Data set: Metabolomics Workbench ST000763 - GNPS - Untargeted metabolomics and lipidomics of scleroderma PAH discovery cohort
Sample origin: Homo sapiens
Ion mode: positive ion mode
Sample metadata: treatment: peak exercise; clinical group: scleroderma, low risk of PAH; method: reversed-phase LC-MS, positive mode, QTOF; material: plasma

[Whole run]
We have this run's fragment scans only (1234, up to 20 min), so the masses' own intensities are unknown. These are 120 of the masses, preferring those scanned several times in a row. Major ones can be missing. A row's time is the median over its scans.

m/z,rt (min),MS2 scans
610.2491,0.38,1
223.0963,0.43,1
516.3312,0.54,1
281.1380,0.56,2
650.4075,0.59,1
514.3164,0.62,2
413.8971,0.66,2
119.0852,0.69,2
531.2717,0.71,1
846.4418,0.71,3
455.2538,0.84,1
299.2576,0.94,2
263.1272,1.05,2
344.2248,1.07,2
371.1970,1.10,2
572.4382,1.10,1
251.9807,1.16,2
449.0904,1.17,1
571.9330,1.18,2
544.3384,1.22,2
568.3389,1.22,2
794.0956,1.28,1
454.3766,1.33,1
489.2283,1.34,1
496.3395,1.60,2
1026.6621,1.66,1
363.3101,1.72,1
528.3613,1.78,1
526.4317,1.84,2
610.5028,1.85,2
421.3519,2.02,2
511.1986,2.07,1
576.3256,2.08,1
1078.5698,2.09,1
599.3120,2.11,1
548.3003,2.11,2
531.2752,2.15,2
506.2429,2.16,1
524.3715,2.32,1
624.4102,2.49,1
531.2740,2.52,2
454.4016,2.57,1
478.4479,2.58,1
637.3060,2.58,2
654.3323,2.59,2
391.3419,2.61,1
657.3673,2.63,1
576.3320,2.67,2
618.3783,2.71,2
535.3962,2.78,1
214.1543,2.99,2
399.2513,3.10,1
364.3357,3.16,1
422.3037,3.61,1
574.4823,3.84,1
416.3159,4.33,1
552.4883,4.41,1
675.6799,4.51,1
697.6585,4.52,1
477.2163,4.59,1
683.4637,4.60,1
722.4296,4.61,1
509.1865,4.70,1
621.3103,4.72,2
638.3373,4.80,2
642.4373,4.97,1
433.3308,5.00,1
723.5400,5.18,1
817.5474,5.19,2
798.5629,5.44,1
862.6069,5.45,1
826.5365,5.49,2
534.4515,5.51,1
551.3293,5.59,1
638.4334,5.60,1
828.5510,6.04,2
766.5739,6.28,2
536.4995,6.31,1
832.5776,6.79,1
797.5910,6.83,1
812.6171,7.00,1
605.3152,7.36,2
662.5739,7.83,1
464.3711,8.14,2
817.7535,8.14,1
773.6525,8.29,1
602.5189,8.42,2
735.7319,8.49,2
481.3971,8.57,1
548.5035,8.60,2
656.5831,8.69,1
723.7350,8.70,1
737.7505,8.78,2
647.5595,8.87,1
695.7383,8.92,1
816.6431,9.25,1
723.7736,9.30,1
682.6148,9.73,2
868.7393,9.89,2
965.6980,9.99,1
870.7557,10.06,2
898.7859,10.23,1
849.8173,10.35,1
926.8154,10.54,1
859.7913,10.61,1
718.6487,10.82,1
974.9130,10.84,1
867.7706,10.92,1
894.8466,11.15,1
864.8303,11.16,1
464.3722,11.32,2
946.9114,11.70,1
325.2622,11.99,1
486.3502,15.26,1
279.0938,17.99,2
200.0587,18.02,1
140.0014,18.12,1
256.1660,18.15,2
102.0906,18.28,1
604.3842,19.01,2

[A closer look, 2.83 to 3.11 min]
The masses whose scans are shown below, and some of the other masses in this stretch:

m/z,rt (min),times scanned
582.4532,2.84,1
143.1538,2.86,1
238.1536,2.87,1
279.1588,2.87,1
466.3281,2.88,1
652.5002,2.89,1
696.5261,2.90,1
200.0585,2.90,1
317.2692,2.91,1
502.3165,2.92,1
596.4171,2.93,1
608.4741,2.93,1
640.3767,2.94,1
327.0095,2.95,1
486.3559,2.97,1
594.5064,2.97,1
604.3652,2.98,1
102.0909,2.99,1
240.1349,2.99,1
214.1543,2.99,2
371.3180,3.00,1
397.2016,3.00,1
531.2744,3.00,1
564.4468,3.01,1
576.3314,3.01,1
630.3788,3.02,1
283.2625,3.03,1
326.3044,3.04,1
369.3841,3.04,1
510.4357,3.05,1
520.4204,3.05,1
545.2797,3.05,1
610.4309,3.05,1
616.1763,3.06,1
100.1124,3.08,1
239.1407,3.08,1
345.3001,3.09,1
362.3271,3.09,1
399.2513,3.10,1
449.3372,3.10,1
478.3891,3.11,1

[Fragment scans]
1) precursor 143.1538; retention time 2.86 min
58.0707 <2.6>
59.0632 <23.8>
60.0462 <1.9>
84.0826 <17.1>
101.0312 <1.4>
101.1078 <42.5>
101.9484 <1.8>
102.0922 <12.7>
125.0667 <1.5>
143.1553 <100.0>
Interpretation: Likely formula C8H18N2 ([M+H]+, ion C8H19N2+).

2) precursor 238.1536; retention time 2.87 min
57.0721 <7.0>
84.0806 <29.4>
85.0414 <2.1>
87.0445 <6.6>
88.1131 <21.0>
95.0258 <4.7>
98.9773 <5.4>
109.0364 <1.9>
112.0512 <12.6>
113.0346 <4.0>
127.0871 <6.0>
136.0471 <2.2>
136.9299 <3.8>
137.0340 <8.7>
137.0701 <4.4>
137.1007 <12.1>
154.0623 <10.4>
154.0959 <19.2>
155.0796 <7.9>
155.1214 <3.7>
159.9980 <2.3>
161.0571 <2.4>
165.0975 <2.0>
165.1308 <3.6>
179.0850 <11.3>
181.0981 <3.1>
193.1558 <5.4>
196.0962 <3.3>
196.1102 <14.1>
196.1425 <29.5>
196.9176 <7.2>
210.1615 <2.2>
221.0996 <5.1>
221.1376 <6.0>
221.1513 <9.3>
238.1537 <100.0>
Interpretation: Losses from the precursor: C2H2O to 196.1425. By mass alone: 127.0871 C6H11N2O+, 113.0346 C4H5N2O2+, 88.1131 C5H14N+, 87.0445 C4H7O2+, 84.0806 C5H10N+. No confident formula. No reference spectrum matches.

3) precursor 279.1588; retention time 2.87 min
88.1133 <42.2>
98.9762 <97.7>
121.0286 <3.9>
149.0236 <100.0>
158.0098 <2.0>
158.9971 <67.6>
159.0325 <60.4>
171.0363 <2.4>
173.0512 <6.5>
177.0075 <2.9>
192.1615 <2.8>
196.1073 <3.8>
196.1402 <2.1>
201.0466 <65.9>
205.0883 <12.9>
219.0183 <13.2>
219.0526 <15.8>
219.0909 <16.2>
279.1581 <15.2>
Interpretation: Likely calcium adduct ion: CaC10H27N2O4+. (p = 0.73)

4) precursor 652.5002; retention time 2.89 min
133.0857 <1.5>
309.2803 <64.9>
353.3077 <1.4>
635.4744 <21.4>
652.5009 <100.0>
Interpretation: Likely formula C34H66O10 ([M+NH4]+, ion C34H70NO10+). (p = 0.99).
Peaks:
- m/z 309.2803 C20H37O2+
- m/z 635.4744 C34H67O10+ (loss of NH3)
- m/z 652.5009 C34H70NO10+ precursor
Chance of each structure for C34H66O10 [M+NH4]+:
- CCCCCCCCC=CCCCCCCCC(=O)OCCOCCOCCOCCOCCOCCOCCOCCO: 0.46
- not listed: 0.54

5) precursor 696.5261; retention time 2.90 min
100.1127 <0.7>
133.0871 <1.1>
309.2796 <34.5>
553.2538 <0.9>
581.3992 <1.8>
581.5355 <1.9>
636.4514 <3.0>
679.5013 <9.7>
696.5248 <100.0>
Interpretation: Tentatively CCCCCCCCC=CCCCCCCCC(=O)OCCOCCOCCOCCOCCOCCOCCOCCOCCO or a related isomer (C36H70O11, [M+NH4]+). (p = 0.58). Class: Fatty Acyls.
Peaks:
- m/z 309.2796 C20H37O2+
- m/z 679.5013 C36H71O11+ (loss of NH3)
- m/z 696.5248 C36H74NO11+ precursor

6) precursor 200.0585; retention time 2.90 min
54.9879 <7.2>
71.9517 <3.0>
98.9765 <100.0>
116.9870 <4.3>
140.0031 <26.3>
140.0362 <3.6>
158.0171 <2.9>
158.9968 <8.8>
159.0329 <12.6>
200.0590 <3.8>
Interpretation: Likely calcium adduct ion: CaC7H14NO3+. (p = 0.58)

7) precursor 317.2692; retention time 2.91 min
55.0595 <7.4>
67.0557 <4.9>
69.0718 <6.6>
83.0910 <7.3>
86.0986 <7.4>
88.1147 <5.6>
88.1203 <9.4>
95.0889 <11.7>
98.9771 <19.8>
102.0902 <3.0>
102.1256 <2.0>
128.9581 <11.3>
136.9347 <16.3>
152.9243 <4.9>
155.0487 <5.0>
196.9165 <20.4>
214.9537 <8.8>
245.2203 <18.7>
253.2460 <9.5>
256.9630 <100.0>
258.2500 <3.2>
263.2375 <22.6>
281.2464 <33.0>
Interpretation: Ion formula probably C18H37O4+.

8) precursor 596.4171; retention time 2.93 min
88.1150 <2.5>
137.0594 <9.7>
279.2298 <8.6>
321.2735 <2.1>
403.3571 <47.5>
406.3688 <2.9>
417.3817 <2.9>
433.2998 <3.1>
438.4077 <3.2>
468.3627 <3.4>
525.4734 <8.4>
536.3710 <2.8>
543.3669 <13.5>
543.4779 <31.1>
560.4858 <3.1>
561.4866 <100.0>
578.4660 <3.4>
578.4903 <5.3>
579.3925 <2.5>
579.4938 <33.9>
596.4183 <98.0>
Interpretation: Ion formula probably C33H58NO8+. This scan alone may not settle the call.

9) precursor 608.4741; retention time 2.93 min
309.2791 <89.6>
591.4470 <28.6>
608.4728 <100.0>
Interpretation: Likely formula C32H62O9 ([M+NH4]+, ion C32H66NO9+). (p = 1.00). Class: Fatty Acyls.
Peaks:
- m/z 309.2791 C20H37O2+
- m/z 591.4470 C32H63O9+ (loss of NH3)
- m/z 608.4728 C32H66NO9+ precursor
Chance of each structure for C32H62O9 [M+NH4]+:
- CCCCCCCCC=CCCCCCCCC(=O)OCCOCCOCCOCCOCCOCCOCCO (in silico): 0.16
- not listed: 0.84

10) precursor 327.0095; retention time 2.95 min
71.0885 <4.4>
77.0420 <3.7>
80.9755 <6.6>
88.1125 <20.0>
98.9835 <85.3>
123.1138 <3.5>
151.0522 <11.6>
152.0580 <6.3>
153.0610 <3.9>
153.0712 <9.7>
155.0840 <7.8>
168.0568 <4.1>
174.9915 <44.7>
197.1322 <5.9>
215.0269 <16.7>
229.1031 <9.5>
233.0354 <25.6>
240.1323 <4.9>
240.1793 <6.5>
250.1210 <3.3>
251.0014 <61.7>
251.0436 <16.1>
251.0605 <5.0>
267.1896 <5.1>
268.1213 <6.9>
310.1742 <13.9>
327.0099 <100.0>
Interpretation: Likely formula C9H18Cl3O4P ([M+H]+, ion C9H19Cl3O4P+).

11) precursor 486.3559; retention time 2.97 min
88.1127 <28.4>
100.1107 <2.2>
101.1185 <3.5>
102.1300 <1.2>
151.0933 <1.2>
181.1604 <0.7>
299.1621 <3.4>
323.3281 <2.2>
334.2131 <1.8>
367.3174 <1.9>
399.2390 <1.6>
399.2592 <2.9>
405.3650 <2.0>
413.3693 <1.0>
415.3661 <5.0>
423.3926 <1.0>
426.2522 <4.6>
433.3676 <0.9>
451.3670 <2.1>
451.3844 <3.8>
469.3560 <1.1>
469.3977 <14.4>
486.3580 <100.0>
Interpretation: Ion formula probably C28H49NNaO4+. This ion alone may not settle the call.

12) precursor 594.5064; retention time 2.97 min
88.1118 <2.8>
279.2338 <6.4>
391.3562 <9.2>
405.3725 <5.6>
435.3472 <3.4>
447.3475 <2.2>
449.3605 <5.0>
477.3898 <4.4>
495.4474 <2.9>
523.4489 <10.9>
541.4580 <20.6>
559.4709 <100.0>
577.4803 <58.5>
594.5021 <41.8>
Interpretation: Losses from the precursor: NH3 to 577.4803, H2O + NH3 to 559.4709. Tentative formulas, best first: C34H69NNaO5+ 0.12. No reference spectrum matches.

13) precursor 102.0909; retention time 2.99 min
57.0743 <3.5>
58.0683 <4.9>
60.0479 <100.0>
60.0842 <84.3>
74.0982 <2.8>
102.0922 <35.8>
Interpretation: Ion formula probably C5H12NO+.

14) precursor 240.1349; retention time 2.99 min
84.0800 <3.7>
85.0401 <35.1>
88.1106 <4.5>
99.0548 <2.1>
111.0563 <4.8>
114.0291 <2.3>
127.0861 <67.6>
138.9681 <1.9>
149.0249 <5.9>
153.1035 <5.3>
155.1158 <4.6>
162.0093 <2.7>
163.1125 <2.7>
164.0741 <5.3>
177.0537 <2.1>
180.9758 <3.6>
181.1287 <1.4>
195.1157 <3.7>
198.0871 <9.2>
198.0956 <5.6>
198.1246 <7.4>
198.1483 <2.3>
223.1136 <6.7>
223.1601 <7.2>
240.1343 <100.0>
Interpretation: Losses from the precursor: C2H2O to 198.1246. By mass alone: 111.0563 C5H7N2O+, 85.0401 C3H5N2O+, 84.0800 C5H10N+. No confident formula. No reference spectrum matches.

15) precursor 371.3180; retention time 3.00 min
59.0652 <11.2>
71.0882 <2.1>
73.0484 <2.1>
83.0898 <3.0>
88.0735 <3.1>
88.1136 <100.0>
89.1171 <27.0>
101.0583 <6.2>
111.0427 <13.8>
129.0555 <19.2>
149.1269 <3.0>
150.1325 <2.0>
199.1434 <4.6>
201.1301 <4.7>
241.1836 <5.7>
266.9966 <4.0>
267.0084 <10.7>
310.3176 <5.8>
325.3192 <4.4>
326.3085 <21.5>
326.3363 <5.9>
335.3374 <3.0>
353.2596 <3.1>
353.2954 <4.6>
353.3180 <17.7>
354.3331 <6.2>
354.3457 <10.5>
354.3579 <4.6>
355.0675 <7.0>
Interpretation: Reads as siloxane background ion. This scan alone may not settle the call. (p = 0.93)

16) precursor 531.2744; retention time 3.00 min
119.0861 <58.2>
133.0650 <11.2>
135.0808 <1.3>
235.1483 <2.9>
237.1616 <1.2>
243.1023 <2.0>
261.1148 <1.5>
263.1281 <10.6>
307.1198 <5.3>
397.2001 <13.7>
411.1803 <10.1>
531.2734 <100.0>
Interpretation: Tentative formulas, best first: C33H39O6+ 0.69. If C33H39O6+: fragments: 411.1803 C24H27O6+, 397.2001 C24H29O5+, 307.1198 C16H19O6+, 263.1281 C15H19O4+, 235.1483 C18H19+, 133.0650 C9H9O+, 119.0861 C9H11+. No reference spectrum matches.

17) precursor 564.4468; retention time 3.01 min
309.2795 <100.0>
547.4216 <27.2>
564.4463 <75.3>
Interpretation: Ion formula probably C30H62NO8+. (p = 0.75).
Peaks:
- m/z 309.2795 C20H37O2+
- m/z 547.4216 C30H59O8+ (loss of NH3)
- m/z 564.4463 C30H62NO8+ precursor

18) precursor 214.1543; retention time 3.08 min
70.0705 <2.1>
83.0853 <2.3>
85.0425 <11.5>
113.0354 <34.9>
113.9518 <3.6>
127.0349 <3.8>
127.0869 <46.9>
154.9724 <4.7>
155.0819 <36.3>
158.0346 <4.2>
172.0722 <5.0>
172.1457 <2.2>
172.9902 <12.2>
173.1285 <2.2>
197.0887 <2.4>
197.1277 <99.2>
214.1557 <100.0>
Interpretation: Ion formula probably C10H20N3O2+. This scan alone may not settle the call.

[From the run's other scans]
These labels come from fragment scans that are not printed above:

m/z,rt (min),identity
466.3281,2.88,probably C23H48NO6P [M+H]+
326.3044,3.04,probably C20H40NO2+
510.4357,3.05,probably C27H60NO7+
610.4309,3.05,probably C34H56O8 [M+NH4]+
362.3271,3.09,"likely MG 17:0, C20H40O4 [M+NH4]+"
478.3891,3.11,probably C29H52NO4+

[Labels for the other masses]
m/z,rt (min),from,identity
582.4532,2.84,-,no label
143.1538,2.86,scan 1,probably C8H18N2 [M+H]+
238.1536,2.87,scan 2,no label
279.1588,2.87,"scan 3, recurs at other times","probably a calcium adduct ion (perhaps background, or a peak's tail)"
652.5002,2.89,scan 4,"probably C34H66O10 [M+NH4]+, in a PEG-type series, so probably a contaminant"
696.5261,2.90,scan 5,"tentatively CCCCCCCCC=CCCCCCCCC(=O)OCCOCCOCCOCCOCCOCCOCCOCCOCCO or an isomer, C36H70O11 [M+NH4]+, usually a lab contaminant"
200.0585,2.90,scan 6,probably a calcium adduct ion
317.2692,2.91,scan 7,tentatively C18H37O4+
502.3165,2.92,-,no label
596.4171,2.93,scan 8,tentatively C33H58NO8+
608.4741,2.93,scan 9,"probably C32H62O9 [M+NH4]+, in a PEG-type series, so probably a contaminant"
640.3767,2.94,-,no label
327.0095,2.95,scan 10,probably C9H18Cl3O4P [M+H]+
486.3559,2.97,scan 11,tentatively C28H49NNaO4+
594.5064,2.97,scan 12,no label
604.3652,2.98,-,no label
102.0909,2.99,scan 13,tentatively C5H12NO+
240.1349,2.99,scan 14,no label
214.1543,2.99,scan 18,tentatively C10H20N3O2+
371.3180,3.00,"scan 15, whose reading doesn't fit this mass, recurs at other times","no label (perhaps background, or a peak's tail)"
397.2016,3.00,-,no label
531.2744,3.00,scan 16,no label
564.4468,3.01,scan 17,"tentatively C30H62NO8+, in a PEG-type series, so probably a contaminant"
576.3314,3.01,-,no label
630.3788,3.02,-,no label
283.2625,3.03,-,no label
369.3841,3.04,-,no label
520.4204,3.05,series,"likely a PEG-type polymer or detergent, in a series with steps of C2H4O"
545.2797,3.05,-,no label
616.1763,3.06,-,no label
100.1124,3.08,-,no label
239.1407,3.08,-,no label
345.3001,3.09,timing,probably [M+H]+ of the molecule that gives 362.3271 (likely MG 17:0)
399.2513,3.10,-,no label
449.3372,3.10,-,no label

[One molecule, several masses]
- At 3.09 min, 2 masses probably come from one molecule, likely MG 17:0 (C20H40O4): 362.3271 [M+NH4]+ and 345.3001 [M+H]+.